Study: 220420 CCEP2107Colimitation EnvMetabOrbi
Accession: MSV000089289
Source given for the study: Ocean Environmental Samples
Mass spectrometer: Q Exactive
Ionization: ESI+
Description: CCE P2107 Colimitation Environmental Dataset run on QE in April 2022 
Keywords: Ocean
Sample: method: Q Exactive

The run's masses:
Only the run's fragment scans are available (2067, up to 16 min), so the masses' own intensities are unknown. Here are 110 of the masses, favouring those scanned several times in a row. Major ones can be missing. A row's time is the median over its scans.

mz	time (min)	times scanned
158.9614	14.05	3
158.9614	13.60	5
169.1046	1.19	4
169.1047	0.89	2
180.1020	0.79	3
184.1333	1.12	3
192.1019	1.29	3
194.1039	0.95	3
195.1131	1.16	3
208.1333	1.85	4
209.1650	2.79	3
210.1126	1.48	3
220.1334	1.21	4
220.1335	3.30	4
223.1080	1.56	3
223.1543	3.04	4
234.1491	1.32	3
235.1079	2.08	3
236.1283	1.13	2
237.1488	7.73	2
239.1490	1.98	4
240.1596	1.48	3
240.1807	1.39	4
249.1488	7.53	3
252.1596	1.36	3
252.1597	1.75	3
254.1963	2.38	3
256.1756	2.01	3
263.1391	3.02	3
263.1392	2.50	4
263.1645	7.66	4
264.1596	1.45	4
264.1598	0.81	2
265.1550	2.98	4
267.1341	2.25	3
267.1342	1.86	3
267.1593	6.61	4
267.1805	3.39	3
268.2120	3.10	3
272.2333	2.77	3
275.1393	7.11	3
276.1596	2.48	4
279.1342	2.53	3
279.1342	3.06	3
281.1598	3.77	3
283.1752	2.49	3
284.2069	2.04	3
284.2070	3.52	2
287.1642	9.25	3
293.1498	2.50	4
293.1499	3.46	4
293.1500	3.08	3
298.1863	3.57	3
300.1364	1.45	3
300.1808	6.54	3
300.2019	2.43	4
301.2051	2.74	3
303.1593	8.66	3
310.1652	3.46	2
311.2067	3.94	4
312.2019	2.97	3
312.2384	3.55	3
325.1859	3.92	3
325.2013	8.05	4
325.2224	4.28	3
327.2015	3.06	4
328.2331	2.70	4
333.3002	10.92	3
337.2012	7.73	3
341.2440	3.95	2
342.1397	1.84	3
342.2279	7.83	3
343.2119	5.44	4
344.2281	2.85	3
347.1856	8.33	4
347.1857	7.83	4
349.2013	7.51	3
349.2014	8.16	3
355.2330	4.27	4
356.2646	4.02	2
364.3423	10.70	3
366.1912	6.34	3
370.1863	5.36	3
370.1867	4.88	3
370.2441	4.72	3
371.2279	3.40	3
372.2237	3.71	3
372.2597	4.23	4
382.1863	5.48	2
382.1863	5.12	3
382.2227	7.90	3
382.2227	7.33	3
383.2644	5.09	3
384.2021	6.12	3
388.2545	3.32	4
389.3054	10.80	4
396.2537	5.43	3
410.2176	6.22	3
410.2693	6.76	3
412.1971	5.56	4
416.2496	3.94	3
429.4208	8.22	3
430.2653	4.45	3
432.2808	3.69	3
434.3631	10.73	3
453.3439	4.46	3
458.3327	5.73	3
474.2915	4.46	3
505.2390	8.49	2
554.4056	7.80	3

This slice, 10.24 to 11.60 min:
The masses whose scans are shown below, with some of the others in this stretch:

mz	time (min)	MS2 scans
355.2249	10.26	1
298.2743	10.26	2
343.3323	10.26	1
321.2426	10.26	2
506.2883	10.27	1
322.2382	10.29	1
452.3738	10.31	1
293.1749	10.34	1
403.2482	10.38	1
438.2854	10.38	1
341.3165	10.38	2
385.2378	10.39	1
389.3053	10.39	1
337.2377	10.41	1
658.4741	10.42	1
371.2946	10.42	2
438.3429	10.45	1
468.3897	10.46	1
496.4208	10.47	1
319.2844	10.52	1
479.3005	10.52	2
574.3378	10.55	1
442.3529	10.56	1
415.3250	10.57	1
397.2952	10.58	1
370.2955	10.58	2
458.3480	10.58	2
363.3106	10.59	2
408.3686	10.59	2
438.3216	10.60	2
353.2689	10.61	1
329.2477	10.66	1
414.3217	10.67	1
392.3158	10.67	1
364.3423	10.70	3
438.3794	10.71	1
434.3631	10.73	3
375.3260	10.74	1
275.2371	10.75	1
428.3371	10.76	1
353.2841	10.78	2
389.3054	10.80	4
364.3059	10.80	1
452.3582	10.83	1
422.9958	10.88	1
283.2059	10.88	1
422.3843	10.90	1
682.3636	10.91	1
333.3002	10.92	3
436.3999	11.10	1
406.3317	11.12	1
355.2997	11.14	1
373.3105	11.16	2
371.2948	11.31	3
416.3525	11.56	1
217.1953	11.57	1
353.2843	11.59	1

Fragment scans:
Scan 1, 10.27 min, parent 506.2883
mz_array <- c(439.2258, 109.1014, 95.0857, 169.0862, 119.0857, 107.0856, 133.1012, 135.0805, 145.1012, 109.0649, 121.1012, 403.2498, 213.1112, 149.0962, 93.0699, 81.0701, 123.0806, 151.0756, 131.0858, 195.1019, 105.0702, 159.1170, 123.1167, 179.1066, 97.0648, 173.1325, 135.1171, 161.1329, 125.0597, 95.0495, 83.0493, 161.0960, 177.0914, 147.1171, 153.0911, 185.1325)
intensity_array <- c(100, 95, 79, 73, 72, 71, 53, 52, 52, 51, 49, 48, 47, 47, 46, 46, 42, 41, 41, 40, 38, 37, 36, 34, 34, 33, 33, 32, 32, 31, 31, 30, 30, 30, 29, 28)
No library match. Formula: undetermined. Low-mass fragments fit 173.1325 C13H17+, 161.1329 C12H17+, 159.1170 C12H15+, 151.0756 C9H11O2+, 149.0962 C10H13O+, 147.1171 C11H15+, 145.1012 C11H13+, 135.1171 C10H15+, 135.0805 C9H11O+, 133.1012 C10H13+, 131.0858 C10H11+, 125.0597 C7H9O2+, 123.1167 C9H15+, 123.0806 C8H11O+, 119.0857 C9H11+, 109.1014 C8H13+, 109.0649 C7H9O+, 107.0856 C8H11+, 105.0702 C8H9+, 97.0648 C6H9O+, 95.0857 C7H11+, 95.0495 C6H7O+, 93.0699 C7H9+, 83.0493 C5H7O+, 81.0701 C6H9+.

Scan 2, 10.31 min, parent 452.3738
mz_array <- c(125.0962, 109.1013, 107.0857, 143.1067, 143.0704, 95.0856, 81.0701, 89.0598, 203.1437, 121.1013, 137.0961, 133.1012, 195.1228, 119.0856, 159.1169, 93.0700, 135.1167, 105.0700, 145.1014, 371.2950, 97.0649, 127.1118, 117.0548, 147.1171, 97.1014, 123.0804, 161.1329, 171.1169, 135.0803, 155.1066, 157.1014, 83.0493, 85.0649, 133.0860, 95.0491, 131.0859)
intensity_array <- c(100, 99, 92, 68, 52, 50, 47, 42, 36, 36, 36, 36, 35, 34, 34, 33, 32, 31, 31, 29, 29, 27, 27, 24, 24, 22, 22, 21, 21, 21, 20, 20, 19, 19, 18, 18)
C27H50NO4+; most likely C27H46O4 as [M+NH4]+. No structure assigned.
Fragment ions: m/z 81.0701 C6H9+; m/z 83.0493 C5H7O+; m/z 85.0649 C5H9O+; m/z 93.0700 C7H9+; m/z 95.0491 C6H7O+; m/z 95.0856 C7H11+; m/z 97.0649 C6H9O+; m/z 97.1014 C7H13+; m/z 105.0700 C8H9+; m/z 107.0857 C8H11+; m/z 109.1013 C8H13+; m/z 117.0548 C5H9O3+; m/z 119.0856 C9H11+; m/z 123.0804 C8H11O+; m/z 125.0962 C8H13O+; m/z 127.1118 C8H15O+; m/z 131.0859 C10H11+; m/z 133.1012 C10H13+; m/z 135.0803 C9H11O+; m/z 135.1167 C10H15+; m/z 137.0961 C9H13O+; m/z 143.0704 C7H11O3+; m/z 143.1067 C8H15O2+; m/z 145.1014 C11H13+; m/z 147.1171 C11H15+; m/z 155.1066 C9H15O2+; m/z 157.1014 C12H13+; m/z 159.1169 C12H15+; m/z 161.1329 C12H17+; m/z 171.1169 C13H15+; m/z 203.1437 C14H19O+; m/z 371.2950 C25H39O2+

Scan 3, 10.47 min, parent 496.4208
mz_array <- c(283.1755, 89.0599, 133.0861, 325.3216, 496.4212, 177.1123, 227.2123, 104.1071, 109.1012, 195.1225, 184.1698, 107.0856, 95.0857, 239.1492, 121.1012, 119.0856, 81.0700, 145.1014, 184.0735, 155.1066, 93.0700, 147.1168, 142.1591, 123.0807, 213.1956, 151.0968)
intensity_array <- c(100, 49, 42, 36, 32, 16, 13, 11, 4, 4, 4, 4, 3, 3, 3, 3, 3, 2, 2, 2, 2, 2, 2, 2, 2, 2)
C26H58NO7+; most likely C26H54O7 as [M+NH4]+. No structure assigned. This scan alone may not settle the call.
Structure candidates for C26H54O7 [M+NH4]+, most likely first: 3,6,9,12,15,18-Hexaoxadotriacontan-1-ol, CCCCCCCCCCCCCCOCCOCCOCCOCCOCCOCCO, p=28%; CCCCCCCCCCCCC(C)OCCOCCOCCOCCOCCOCCO (in silico), p=5%; other, p=67%
Fragment ions: m/z 109.1012 C8H13+; m/z 195.1225 C8H19O5+; m/z 283.1755 C12H27O7+; m/z 496.4212 C26H58NO7+ precursor

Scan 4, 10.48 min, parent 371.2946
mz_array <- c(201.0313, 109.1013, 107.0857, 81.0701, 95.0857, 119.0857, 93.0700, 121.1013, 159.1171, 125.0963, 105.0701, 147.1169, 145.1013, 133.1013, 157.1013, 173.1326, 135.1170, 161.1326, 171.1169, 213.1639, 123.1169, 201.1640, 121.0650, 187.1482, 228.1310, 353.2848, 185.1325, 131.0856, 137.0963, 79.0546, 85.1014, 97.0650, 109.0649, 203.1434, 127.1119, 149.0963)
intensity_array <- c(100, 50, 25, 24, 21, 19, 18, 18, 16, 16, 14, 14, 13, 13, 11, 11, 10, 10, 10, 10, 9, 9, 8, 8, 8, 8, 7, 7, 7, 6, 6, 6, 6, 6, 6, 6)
Composition C25H39O2+; not identified further.
Fragment ions: m/z 79.0546 C6H7+; m/z 81.0701 C6H9+; m/z 85.1014 C6H13+; m/z 93.0700 C7H9+; m/z 95.0857 C7H11+; m/z 97.0650 C6H9O+; m/z 105.0701 C8H9+; m/z 107.0857 C8H11+; m/z 109.0649 C7H9O+; m/z 109.1013 C8H13+; m/z 119.0857 C9H11+; m/z 121.0650 C8H9O+; m/z 123.1169 C9H15+; m/z 125.0963 C8H13O+; m/z 127.1119 C8H15O+; m/z 131.0856 C10H11+; m/z 133.1013 C10H13+; m/z 135.1170 C10H15+; m/z 137.0963 C9H13O+; m/z 145.1013 C11H13+; m/z 147.1169 C11H15+; m/z 149.0963 C10H13O+; m/z 157.1013 C12H13+; m/z 159.1171 C12H15+; m/z 161.1326 C12H17+; m/z 171.1169 C13H15+; m/z 173.1326 C13H17+; m/z 185.1325 C14H17+; m/z 187.1482 C14H19+; m/z 201.1640 C15H21+; m/z 203.1434 C14H19O+; m/z 213.1639 C16H21+; m/z 353.2848 C25H37O+ loss of H2O

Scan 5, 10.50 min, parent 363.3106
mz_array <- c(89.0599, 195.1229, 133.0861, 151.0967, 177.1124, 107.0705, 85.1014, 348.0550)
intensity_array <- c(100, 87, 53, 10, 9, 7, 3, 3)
[M+H]+ of C20H42O5; a weak lead is 3,6,9,12-Tetraoxatetracosan-1-ol, CCCCCCCCCCCCOCCOCCOCCOCCO or something close to it. Likely class: Organooxygen compounds.
Fragment ions: m/z 107.0705 C4H11O3+; m/z 151.0967 C6H15O4+; m/z 195.1229 C8H19O5+

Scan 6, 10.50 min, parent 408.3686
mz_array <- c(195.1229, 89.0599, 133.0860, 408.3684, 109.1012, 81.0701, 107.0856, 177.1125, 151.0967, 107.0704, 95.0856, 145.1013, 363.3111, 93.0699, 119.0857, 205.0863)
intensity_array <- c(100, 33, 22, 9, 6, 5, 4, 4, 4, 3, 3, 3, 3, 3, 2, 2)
[M+NH4]+ of C22H46O5; a weak lead is 2-[2-[2-(2-tetradecoxyethoxy)ethoxy]ethoxy]ethanol, CCCCCCCCCCCCCCOCCOCCOCCOCCO or something close to it. Likely class: Organooxygen compounds.
Fragment ions: m/z 81.0701 C6H9+; m/z 107.0856 C8H11+; m/z 109.1012 C8H13+; m/z 151.0967 C6H15O4+; m/z 195.1229 C8H19O5+; m/z 408.3684 C22H50NO5+ precursor

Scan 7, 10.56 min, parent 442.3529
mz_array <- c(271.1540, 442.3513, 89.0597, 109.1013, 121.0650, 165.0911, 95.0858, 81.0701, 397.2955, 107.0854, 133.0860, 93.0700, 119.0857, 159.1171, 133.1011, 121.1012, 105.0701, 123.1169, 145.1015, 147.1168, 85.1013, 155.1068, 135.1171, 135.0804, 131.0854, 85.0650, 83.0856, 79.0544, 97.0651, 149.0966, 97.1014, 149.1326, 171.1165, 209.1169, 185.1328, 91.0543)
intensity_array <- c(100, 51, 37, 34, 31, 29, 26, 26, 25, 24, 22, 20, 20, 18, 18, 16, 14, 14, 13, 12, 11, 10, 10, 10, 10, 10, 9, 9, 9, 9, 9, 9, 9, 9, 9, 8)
Composition C25H48NO5+; not identified further.
Fragment ions: m/z 79.0544 C6H7+; m/z 81.0701 C6H9+; m/z 83.0856 C6H11+; m/z 85.0650 C5H9O+; m/z 85.1013 C6H13+; m/z 91.0543 C7H7+; m/z 93.0700 C7H9+; m/z 95.0858 C7H11+; m/z 97.0651 C6H9O+; m/z 97.1014 C7H13+; m/z 105.0701 C8H9+; m/z 107.0854 C8H11+; m/z 109.1013 C8H13+; m/z 119.0857 C9H11+; m/z 121.0650 C8H9O+; m/z 123.1169 C9H15+; m/z 131.0854 C10H11+; m/z 133.1011 C10H13+; m/z 135.0804 C9H11O+; m/z 135.1171 C10H15+; m/z 145.1015 C11H13+; m/z 147.1168 C11H15+; m/z 149.0966 C10H13O+; m/z 149.1326 C11H17+; m/z 155.1068 C9H15O2+; m/z 159.1171 C12H15+; m/z 165.0911 C10H13O2+; m/z 171.1165 C13H15+; m/z 185.1328 C14H17+; m/z 209.1169 C12H17O3+; m/z 271.1540 C14H23O5+; m/z 397.2955 C23H41O5+ loss of C2H7N; m/z 442.3513 C25H48NO5+ precursor

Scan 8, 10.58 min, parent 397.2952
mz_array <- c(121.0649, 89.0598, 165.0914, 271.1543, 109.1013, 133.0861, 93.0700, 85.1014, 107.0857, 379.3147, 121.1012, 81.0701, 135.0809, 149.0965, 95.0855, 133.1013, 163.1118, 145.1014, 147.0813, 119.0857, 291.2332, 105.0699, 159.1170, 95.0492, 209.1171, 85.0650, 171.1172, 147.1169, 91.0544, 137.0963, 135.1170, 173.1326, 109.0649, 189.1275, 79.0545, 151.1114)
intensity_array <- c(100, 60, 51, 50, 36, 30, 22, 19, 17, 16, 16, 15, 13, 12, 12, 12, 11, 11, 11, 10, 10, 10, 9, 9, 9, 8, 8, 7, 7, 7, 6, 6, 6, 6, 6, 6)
Composition C23H41O5+; not identified further. Likely class: Phenol ethers.
Fragment ions: m/z 79.0545 C6H7+; m/z 81.0701 C6H9+; m/z 85.0650 C5H9O+; m/z 85.1014 C6H13+; m/z 91.0544 C7H7+; m/z 93.0700 C7H9+; m/z 95.0492 C6H7O+; m/z 95.0855 C7H11+; m/z 105.0699 C8H9+; m/z 107.0857 C8H11+; m/z 109.0649 C7H9O+; m/z 109.1013 C8H13+; m/z 119.0857 C9H11+; m/z 121.0649 C8H9O+; m/z 133.1013 C10H13+; m/z 135.0809 C9H11O+; m/z 135.1170 C10H15+; m/z 137.0963 C9H13O+; m/z 145.1014 C11H13+; m/z 147.0813 C10H11O+; m/z 147.1169 C11H15+; m/z 149.0965 C10H13O+; m/z 151.1114 C10H15O+; m/z 159.1170 C12H15+; m/z 163.1118 C11H15O+; m/z 165.0914 C10H13O2+; m/z 171.1172 C13H15+; m/z 173.1326 C13H17+; m/z 189.1275 C13H17O+; m/z 209.1171 C12H17O3+; m/z 271.1543 C14H23O5+; m/z 291.2332 C19H31O2+

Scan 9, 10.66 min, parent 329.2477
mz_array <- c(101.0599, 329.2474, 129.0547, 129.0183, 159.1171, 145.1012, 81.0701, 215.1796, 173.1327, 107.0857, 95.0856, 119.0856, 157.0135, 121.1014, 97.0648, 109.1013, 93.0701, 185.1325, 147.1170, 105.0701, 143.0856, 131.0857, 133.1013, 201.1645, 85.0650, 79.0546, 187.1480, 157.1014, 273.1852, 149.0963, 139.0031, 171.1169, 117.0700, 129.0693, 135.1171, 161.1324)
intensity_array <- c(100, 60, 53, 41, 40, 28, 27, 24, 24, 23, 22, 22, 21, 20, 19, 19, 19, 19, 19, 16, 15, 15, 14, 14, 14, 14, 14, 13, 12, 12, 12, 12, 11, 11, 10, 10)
Composition C22H33O2+; not identified further.
Fragment ions: m/z 79.0546 C6H7+; m/z 81.0701 C6H9+; m/z 85.0650 C5H9O+; m/z 93.0701 C7H9+; m/z 95.0856 C7H11+; m/z 97.0648 C6H9O+; m/z 101.0599 C5H9O2+; m/z 105.0701 C8H9+; m/z 107.0857 C8H11+; m/z 109.1013 C8H13+; m/z 117.0700 C9H9+; m/z 119.0856 C9H11+; m/z 129.0693 C10H9+; m/z 131.0857 C10H11+; m/z 133.1013 C10H13+; m/z 135.1171 C10H15+; m/z 143.0856 C11H11+; m/z 145.1012 C11H13+; m/z 147.1170 C11H15+; m/z 149.0963 C10H13O+; m/z 157.1014 C12H13+; m/z 159.1171 C12H15+; m/z 161.1324 C12H17+; m/z 171.1169 C13H15+; m/z 173.1327 C13H17+; m/z 185.1325 C14H17+; m/z 187.1480 C14H19+; m/z 201.1645 C15H21+; m/z 215.1796 C16H23+; m/z 273.1852 C18H25O2+ loss of C4H8; m/z 329.2474 C22H33O2+ precursor

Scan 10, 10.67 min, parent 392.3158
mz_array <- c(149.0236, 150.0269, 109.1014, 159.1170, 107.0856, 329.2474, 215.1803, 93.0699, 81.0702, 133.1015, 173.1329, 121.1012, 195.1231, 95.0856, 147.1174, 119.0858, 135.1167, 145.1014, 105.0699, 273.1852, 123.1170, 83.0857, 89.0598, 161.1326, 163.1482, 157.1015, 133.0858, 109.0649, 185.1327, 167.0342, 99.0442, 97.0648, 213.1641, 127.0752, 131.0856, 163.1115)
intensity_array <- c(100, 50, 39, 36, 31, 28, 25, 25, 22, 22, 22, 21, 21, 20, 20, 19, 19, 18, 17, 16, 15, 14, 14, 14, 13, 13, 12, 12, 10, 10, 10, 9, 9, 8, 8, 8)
Composition C24H42NO3+; not identified further.
Fragment ions: m/z 81.0702 C6H9+; m/z 83.0857 C6H11+; m/z 93.0699 C7H9+; m/z 95.0856 C7H11+; m/z 97.0648 C6H9O+; m/z 99.0442 C5H7O2+; m/z 105.0699 C8H9+; m/z 107.0856 C8H11+; m/z 109.0649 C7H9O+; m/z 109.1014 C8H13+; m/z 119.0858 C9H11+; m/z 123.1170 C9H15+; m/z 127.0752 C7H11O2+; m/z 131.0856 C10H11+; m/z 133.1015 C10H13+; m/z 135.1167 C10H15+; m/z 145.1014 C11H13+; m/z 147.1174 C11H15+; m/z 149.0236 C8H5O3+; m/z 157.1015 C12H13+; m/z 159.1170 C12H15+; m/z 161.1326 C12H17+; m/z 163.1115 C11H15O+; m/z 163.1482 C12H19+; m/z 173.1329 C13H17+; m/z 185.1327 C14H17+; m/z 213.1641 C16H21+; m/z 215.1803 C16H23+; m/z 329.2474 C22H33O2+

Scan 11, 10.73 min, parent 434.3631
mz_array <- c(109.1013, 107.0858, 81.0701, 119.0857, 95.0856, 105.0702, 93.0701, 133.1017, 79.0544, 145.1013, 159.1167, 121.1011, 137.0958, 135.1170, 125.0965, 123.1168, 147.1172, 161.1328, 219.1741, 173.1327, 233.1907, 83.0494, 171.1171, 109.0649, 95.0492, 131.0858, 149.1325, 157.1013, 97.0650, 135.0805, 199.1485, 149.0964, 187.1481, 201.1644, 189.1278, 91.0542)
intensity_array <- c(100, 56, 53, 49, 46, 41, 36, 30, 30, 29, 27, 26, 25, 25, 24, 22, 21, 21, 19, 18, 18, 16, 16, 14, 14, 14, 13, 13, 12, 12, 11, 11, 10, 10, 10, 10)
C27H48NO3+; most likely C27H44O3 as [M+NH4]+. No structure assigned.
Fragment ions: m/z 79.0544 C6H7+; m/z 81.0701 C6H9+; m/z 83.0494 C5H7O+; m/z 91.0542 C7H7+; m/z 93.0701 C7H9+; m/z 95.0492 C6H7O+; m/z 95.0856 C7H11+; m/z 97.0650 C6H9O+; m/z 105.0702 C8H9+; m/z 107.0858 C8H11+; m/z 109.0649 C7H9O+; m/z 109.1013 C8H13+; m/z 119.0857 C9H11+; m/z 123.1168 C9H15+; m/z 125.0965 C8H13O+; m/z 131.0858 C10H11+; m/z 133.1017 C10H13+; m/z 135.0805 C9H11O+; m/z 135.1170 C10H15+; m/z 137.0958 C9H13O+; m/z 145.1013 C11H13+; m/z 147.1172 C11H15+; m/z 149.0964 C10H13O+; m/z 149.1325 C11H17+; m/z 157.1013 C12H13+; m/z 159.1167 C12H15+; m/z 161.1328 C12H17+; m/z 171.1171 C13H15+; m/z 173.1327 C13H17+; m/z 187.1481 C14H19+; m/z 189.1278 C13H17O+; m/z 199.1485 C15H19+; m/z 201.1644 C15H21+; m/z 219.1741 C15H23O+; m/z 233.1907 C16H25O+

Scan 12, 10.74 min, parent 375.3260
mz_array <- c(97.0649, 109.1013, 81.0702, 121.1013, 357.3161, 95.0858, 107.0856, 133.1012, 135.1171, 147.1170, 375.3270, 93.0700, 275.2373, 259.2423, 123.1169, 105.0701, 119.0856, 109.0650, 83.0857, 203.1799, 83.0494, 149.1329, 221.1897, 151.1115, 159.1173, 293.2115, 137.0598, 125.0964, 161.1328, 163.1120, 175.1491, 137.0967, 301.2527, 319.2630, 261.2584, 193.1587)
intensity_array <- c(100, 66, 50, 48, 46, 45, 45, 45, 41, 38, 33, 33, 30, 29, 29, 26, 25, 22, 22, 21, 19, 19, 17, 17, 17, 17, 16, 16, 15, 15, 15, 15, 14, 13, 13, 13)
Composition C25H43O2+; not identified further.
Fragment ions: m/z 81.0702 C6H9+; m/z 83.0494 C5H7O+; m/z 83.0857 C6H11+; m/z 93.0700 C7H9+; m/z 95.0858 C7H11+; m/z 97.0649 C6H9O+; m/z 105.0701 C8H9+; m/z 107.0856 C8H11+; m/z 109.0650 C7H9O+; m/z 109.1013 C8H13+; m/z 119.0856 C9H11+; m/z 123.1169 C9H15+; m/z 125.0964 C8H13O+; m/z 133.1012 C10H13+; m/z 135.1171 C10H15+; m/z 137.0598 C8H9O2+; m/z 137.0967 C9H13O+; m/z 147.1170 C11H15+; m/z 149.1329 C11H17+; m/z 151.1115 C10H15O+; m/z 159.1173 C12H15+; m/z 161.1328 C12H17+; m/z 163.1120 C11H15O+; m/z 175.1491 C13H19+; m/z 193.1587 C13H21O+; m/z 203.1799 C15H23+; m/z 221.1897 C15H25O+; m/z 259.2423 C19H31+; m/z 261.2584 C19H33+; m/z 275.2373 C19H31O+; m/z 301.2527 C21H33O+ loss of C4H10O; m/z 319.2630 C21H35O2+ loss of C4H8; m/z 357.3161 C25H41O+ loss of H2O; m/z 375.3270 C25H43O2+ precursor

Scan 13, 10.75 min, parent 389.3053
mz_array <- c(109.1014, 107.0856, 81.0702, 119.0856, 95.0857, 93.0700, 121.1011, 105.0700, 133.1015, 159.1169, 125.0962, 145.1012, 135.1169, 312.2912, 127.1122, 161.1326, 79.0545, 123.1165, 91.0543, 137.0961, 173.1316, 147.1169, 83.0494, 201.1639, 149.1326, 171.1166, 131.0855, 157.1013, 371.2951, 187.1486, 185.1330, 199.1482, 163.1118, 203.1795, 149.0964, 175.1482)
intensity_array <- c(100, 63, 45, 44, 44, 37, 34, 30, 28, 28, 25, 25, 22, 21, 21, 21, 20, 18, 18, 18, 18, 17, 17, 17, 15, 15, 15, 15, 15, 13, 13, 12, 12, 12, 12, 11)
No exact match. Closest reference: FA 20:5 ethyl ester ([M+H]+ 331.2632), shifted by +58.0419 (+C3H6O). Formula C25H40O3, [M+H]+. The scaffold is a hypothesis.
Fragment ions: m/z 79.0545 C6H7+; m/z 81.0702 C6H9+; m/z 91.0543 C7H7+; m/z 93.0700 C7H9+; m/z 95.0857 C7H11+; m/z 105.0700 C8H9+; m/z 107.0856 C8H11+; m/z 109.1014 C8H13+; m/z 119.0856 C9H11+; m/z 123.1165 C9H15+; m/z 125.0962 C8H13O+; m/z 127.1122 C8H15O+; m/z 131.0855 C10H11+; m/z 133.1015 C10H13+; m/z 135.1169 C10H15+; m/z 137.0961 C9H13O+; m/z 145.1012 C11H13+; m/z 147.1169 C11H15+; m/z 149.0964 C10H13O+; m/z 149.1326 C11H17+; m/z 157.1013 C12H13+; m/z 159.1169 C12H15+; m/z 161.1326 C12H17+; m/z 163.1118 C11H15O+; m/z 171.1166 C13H15+; m/z 175.1482 C13H19+; m/z 185.1330 C14H17+; m/z 187.1486 C14H19+; m/z 201.1639 C15H21+; m/z 203.1795 C15H23+

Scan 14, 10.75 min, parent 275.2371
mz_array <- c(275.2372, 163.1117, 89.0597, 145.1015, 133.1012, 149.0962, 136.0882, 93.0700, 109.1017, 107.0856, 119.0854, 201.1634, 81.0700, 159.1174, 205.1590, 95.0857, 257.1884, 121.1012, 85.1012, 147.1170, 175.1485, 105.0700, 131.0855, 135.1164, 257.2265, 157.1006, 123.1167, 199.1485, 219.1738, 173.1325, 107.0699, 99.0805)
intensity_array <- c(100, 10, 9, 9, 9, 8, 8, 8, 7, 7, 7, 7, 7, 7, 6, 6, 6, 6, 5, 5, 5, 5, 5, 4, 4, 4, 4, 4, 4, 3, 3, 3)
Composition C19H31O+; not identified further.
Fragment ions: m/z 81.0700 C6H9+; m/z 85.1012 C6H13+; m/z 93.0700 C7H9+; m/z 95.0857 C7H11+; m/z 99.0805 C6H11O+; m/z 105.0700 C8H9+; m/z 107.0856 C8H11+; m/z 109.1017 C8H13+; m/z 119.0854 C9H11+; m/z 123.1167 C9H15+; m/z 131.0855 C10H11+; m/z 133.1012 C10H13+; m/z 135.1164 C10H15+; m/z 136.0882 C9H12O+•; m/z 145.1015 C11H13+; m/z 147.1170 C11H15+; m/z 149.0962 C10H13O+; m/z 159.1174 C12H15+; m/z 163.1117 C11H15O+; m/z 173.1325 C13H17+; m/z 175.1485 C13H19+; m/z 201.1634 C15H21+ loss of C4H10O; m/z 205.1590 C14H21O+ loss of C5H10; m/z 219.1738 C15H23O+ loss of C4H8; m/z 257.2265 C19H29+ loss of H2O; m/z 275.2372 C19H31O+ precursor

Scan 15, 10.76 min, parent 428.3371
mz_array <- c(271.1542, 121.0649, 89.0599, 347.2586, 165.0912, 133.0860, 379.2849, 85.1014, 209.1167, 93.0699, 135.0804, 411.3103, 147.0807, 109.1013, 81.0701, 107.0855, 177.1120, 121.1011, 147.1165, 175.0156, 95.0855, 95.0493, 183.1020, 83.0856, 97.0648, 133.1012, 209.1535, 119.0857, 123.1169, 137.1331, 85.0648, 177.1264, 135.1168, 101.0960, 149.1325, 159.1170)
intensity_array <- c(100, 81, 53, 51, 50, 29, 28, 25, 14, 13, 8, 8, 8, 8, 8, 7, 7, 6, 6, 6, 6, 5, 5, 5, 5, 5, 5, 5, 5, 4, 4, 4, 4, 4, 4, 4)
C24H46NO5+; most likely C24H42O5 as [M+NH4]+. No structure assigned.
Fragment ions: m/z 81.0701 C6H9+; m/z 83.0856 C6H11+; m/z 85.0648 C5H9O+; m/z 85.1014 C6H13+; m/z 93.0699 C7H9+; m/z 95.0493 C6H7O+; m/z 95.0855 C7H11+; m/z 97.0648 C6H9O+; m/z 101.0960 C6H13O+; m/z 107.0855 C8H11+; m/z 109.1013 C8H13+; m/z 119.0857 C9H11+; m/z 121.0649 C8H9O+; m/z 123.1169 C9H15+; m/z 133.1012 C10H13+; m/z 135.0804 C9H11O+; m/z 135.1168 C10H15+; m/z 137.1331 C10H17+; m/z 147.0807 C10H11O+; m/z 147.1165 C11H15+; m/z 149.1325 C11H17+; m/z 159.1170 C12H15+; m/z 165.0912 C10H13O2+; m/z 183.1020 C10H15O3+; m/z 209.1167 C12H17O3+; m/z 209.1535 C13H21O2+; m/z 271.1542 C14H23O5+; m/z 347.2586 C22H35O3+; m/z 379.2849 C23H39O4+; m/z 411.3103 C24H43O5+ loss of NH3

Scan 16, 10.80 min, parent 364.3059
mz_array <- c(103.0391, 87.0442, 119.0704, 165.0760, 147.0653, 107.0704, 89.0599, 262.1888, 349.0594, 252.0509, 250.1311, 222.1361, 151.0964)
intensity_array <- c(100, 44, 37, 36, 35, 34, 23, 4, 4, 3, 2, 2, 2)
C19H42NO5+; most likely C19H38O5 as [M+NH4]+. No structure assigned.
Structure candidates for C19H38O5 [M+NH4]+, most likely first: 2-[2-(2-tridecoxyethoxy)ethoxy]acetic acid, CCCCCCCCCCCCCOCCOCCOCC(=O)O, p=36%; other, p=64%
Fragment ions: m/z 87.0442 C4H7O2+; m/z 103.0391 C4H7O3+; m/z 107.0704 C4H11O3+; m/z 119.0704 C5H11O3+; m/z 147.0653 C6H11O4+; m/z 165.0760 C6H13O5+

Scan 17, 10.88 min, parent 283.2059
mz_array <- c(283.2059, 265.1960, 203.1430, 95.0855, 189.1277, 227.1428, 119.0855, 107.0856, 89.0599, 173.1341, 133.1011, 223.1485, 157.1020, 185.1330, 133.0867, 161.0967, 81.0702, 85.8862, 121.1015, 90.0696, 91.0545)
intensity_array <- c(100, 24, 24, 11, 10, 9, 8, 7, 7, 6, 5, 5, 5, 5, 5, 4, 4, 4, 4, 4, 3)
Composition C20H27O+; not identified further. Likely class: Prenol lipids.
Fragment ions: m/z 81.0702 C6H9+; m/z 91.0545 C7H7+; m/z 95.0855 C7H11+; m/z 107.0856 C8H11+; m/z 119.0855 C9H11+; m/z 133.1011 C10H13+; m/z 157.1020 C12H13+; m/z 161.0967 C11H13O+; m/z 185.1330 C14H17+ loss of C6H10O; m/z 189.1277 C13H17O+ loss of C7H10; m/z 203.1430 C14H19O+ loss of C6H8; m/z 223.1485 C17H19+ loss of C3H8O; m/z 227.1428 C16H19O+ loss of C4H8; m/z 265.1960 C20H25+ loss of H2O; m/z 283.2059 C20H27O+ precursor

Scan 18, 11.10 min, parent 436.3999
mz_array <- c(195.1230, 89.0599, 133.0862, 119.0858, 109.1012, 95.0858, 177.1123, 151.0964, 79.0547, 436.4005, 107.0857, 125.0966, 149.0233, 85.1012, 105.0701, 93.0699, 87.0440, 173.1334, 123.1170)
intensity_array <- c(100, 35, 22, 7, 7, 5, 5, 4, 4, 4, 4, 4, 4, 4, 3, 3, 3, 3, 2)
C24H54NO5+; most likely C24H50O5 as [M+NH4]+. No structure assigned. Likely class: Organooxygen compounds.
Structure candidates for C24H50O5 [M+NH4]+, most likely first: 2-[2-[2-(2-hexadecoxyethoxy)ethoxy]ethoxy]ethanol, CCCCCCCCCCCCCCCCOCCOCCOCCOCCO, p=51%; other, p=49%
Fragment ions: m/z 79.0547 C6H7+; m/z 95.0858 C7H11+; m/z 107.0857 C8H11+; m/z 109.1012 C8H13+; m/z 119.0858 C9H11+; m/z 125.0966 C8H13O+; m/z 151.0964 C6H15O4+; m/z 195.1230 C8H19O5+; m/z 436.4005 C24H54NO5+ precursor

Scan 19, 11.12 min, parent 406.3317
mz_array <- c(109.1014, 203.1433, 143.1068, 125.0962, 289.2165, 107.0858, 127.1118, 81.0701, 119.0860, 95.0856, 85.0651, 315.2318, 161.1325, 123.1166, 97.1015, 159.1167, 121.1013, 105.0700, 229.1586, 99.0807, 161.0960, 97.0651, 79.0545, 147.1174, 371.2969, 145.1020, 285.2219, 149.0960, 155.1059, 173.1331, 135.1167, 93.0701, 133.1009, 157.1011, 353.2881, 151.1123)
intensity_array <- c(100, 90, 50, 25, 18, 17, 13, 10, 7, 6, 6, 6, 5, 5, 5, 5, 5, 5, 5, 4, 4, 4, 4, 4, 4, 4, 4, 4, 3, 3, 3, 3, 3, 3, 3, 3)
C25H44NO3+; most likely C25H40O3 as [M+NH4]+. No structure assigned.
Fragment ions: m/z 79.0545 C6H7+; m/z 81.0701 C6H9+; m/z 85.0651 C5H9O+; m/z 95.0856 C7H11+; m/z 97.0651 C6H9O+; m/z 97.1015 C7H13+; m/z 99.0807 C6H11O+; m/z 105.0700 C8H9+; m/z 107.0858 C8H11+; m/z 109.1014 C8H13+; m/z 119.0860 C9H11+; m/z 123.1166 C9H15+; m/z 125.0962 C8H13O+; m/z 127.1118 C8H15O+; m/z 143.1068 C8H15O2+; m/z 147.1174 C11H15+; m/z 159.1167 C12H15+; m/z 161.0960 C11H13O+; m/z 161.1325 C12H17+; m/z 203.1433 C14H19O+; m/z 289.2165 C19H29O2+

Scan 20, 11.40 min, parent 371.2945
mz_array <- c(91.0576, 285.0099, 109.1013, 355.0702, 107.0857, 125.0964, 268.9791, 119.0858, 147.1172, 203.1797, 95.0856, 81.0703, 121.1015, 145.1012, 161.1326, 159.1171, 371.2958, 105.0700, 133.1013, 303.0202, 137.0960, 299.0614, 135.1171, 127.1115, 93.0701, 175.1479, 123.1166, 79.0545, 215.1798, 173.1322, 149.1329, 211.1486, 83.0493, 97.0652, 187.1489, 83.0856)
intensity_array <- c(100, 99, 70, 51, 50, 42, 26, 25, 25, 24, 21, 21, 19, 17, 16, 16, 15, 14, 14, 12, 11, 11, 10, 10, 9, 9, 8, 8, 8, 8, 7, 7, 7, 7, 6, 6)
C25H39O2+; most likely C25H38O2 as [M+H]+. No structure assigned.
Fragment ions: m/z 79.0545 C6H7+; m/z 81.0703 C6H9+; m/z 83.0493 C5H7O+; m/z 83.0856 C6H11+; m/z 93.0701 C7H9+; m/z 95.0856 C7H11+; m/z 97.0652 C6H9O+; m/z 105.0700 C8H9+; m/z 107.0857 C8H11+; m/z 109.1013 C8H13+; m/z 119.0858 C9H11+; m/z 123.1166 C9H15+; m/z 125.0964 C8H13O+; m/z 127.1115 C8H15O+; m/z 133.1013 C10H13+; m/z 135.1171 C10H15+; m/z 137.0960 C9H13O+; m/z 145.1012 C11H13+; m/z 147.1172 C11H15+; m/z 149.1329 C11H17+; m/z 159.1171 C12H15+; m/z 161.1326 C12H17+; m/z 173.1322 C13H17+; m/z 175.1479 C13H19+; m/z 187.1489 C14H19+; m/z 203.1797 C15H23+; m/z 211.1486 C16H19+; m/z 215.1798 C16H23+; m/z 371.2958 C25H39O2+ precursor

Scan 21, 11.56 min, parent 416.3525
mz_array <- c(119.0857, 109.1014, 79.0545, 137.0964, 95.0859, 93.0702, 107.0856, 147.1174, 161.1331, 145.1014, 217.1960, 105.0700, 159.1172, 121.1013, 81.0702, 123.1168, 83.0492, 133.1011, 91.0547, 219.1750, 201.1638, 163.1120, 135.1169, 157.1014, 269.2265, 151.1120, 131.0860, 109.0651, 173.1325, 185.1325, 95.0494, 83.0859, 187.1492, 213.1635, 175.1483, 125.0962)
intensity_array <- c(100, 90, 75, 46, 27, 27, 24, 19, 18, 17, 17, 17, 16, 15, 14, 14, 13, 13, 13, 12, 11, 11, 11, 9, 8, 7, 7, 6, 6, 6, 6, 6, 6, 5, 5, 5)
Composition C27H46NO2+; not identified further.
Fragment ions: m/z 79.0545 C6H7+; m/z 81.0702 C6H9+; m/z 83.0492 C5H7O+; m/z 83.0859 C6H11+; m/z 91.0547 C7H7+; m/z 93.0702 C7H9+; m/z 95.0494 C6H7O+; m/z 95.0859 C7H11+; m/z 105.0700 C8H9+; m/z 107.0856 C8H11+; m/z 109.0651 C7H9O+; m/z 109.1014 C8H13+; m/z 119.0857 C9H11+; m/z 123.1168 C9H15+; m/z 125.0962 C8H13O+; m/z 131.0860 C10H11+; m/z 133.1011 C10H13+; m/z 135.1169 C10H15+; m/z 137.0964 C9H13O+; m/z 145.1014 C11H13+; m/z 147.1174 C11H15+; m/z 151.1120 C10H15O+; m/z 157.1014 C12H13+; m/z 159.1172 C12H15+; m/z 161.1331 C12H17+; m/z 163.1120 C11H15O+; m/z 173.1325 C13H17+; m/z 175.1483 C13H19+; m/z 185.1325 C14H17+; m/z 187.1492 C14H19+; m/z 201.1638 C15H21+; m/z 213.1635 C16H21+; m/z 217.1960 C16H25+; m/z 219.1750 C15H23O+; m/z 269.2265 C20H29+

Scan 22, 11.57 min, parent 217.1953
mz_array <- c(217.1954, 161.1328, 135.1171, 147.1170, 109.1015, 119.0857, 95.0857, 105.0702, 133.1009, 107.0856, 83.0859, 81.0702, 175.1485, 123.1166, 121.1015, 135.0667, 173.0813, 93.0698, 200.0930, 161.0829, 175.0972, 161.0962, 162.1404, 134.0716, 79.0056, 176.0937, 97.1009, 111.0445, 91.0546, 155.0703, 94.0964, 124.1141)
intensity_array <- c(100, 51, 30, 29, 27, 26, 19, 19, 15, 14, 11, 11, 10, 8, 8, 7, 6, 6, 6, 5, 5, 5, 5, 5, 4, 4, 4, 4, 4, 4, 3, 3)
Composition C16H25+; not identified further.
Fragment ions: m/z 81.0702 C6H9+; m/z 83.0859 C6H11+; m/z 91.0546 C7H7+; m/z 93.0698 C7H9+; m/z 95.0857 C7H11+; m/z 97.1009 C7H13+; m/z 105.0702 C8H9+; m/z 107.0856 C8H11+; m/z 109.1015 C8H13+; m/z 119.0857 C9H11+ loss of C7H14; m/z 123.1166 C9H15+ loss of C7H10; m/z 133.1009 C10H13+ loss of C6H12; m/z 135.1171 C10H15+ loss of C6H10; m/z 147.1170 C11H15+ loss of C5H10; m/z 161.1328 C12H17+ loss of C4H8; m/z 175.1485 C13H19+ loss of C3H6; m/z 217.1954 C16H25+ precursor

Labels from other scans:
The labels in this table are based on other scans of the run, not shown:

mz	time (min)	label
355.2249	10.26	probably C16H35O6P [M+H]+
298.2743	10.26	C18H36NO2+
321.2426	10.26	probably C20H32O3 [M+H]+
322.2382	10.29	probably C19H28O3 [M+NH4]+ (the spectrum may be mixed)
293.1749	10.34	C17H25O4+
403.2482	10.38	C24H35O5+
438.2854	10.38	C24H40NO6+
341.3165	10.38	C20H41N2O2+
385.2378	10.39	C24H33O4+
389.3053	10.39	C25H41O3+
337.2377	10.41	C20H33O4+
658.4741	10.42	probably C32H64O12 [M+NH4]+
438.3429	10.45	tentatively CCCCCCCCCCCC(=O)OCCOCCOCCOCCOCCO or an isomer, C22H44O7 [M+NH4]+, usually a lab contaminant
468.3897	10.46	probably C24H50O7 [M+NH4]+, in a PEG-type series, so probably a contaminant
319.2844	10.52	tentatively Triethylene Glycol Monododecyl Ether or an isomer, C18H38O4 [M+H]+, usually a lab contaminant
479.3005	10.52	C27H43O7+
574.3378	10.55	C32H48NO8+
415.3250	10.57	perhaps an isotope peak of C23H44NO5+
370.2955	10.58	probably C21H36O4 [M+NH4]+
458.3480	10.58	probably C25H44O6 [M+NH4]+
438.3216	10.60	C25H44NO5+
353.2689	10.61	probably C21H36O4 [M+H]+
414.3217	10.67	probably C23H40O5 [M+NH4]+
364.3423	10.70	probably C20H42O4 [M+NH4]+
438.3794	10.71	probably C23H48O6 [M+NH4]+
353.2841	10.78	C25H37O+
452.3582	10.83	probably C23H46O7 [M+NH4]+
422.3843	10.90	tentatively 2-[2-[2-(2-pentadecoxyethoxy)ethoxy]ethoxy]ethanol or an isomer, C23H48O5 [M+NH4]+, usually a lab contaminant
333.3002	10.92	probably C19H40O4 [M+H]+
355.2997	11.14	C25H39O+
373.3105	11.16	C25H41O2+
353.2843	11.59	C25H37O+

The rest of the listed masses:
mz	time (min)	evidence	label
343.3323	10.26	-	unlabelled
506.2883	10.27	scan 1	unlabelled
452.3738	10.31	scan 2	probably C27H46O4 [M+NH4]+
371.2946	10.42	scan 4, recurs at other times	C25H39O2+ (perhaps background, or a peak's tail)
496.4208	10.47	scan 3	probably C26H54O7 [M+NH4]+
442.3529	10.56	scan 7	C25H48NO5+
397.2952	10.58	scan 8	C23H41O5+
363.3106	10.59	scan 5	tentatively 3,6,9,12-Tetraoxatetracosan-1-ol or an isomer, C20H42O5 [M+H]+, usually a lab contaminant
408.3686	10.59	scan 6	tentatively 2-[2-[2-(2-tetradecoxyethoxy)ethoxy]ethoxy]ethanol or an isomer, C22H46O5 [M+NH4]+, usually a lab contaminant
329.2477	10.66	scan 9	C22H33O2+
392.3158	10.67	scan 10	C24H42NO3+
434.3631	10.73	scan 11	probably C27H44O3 [M+NH4]+
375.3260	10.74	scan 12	C25H43O2+
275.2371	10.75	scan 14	C19H31O+
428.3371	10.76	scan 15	probably C24H42O5 [M+NH4]+
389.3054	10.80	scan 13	probably C25H40O3 [M+H]+
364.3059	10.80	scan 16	probably C19H38O5 [M+NH4]+
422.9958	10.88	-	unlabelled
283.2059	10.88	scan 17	C20H27O+
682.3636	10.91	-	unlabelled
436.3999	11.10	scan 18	probably C24H50O5 [M+NH4]+
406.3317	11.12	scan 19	probably C25H40O3 [M+NH4]+
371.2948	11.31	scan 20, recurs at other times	probably C25H38O2 [M+H]+ (perhaps background, or a peak's tail)
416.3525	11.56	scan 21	C27H46NO2+
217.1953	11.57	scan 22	C16H25+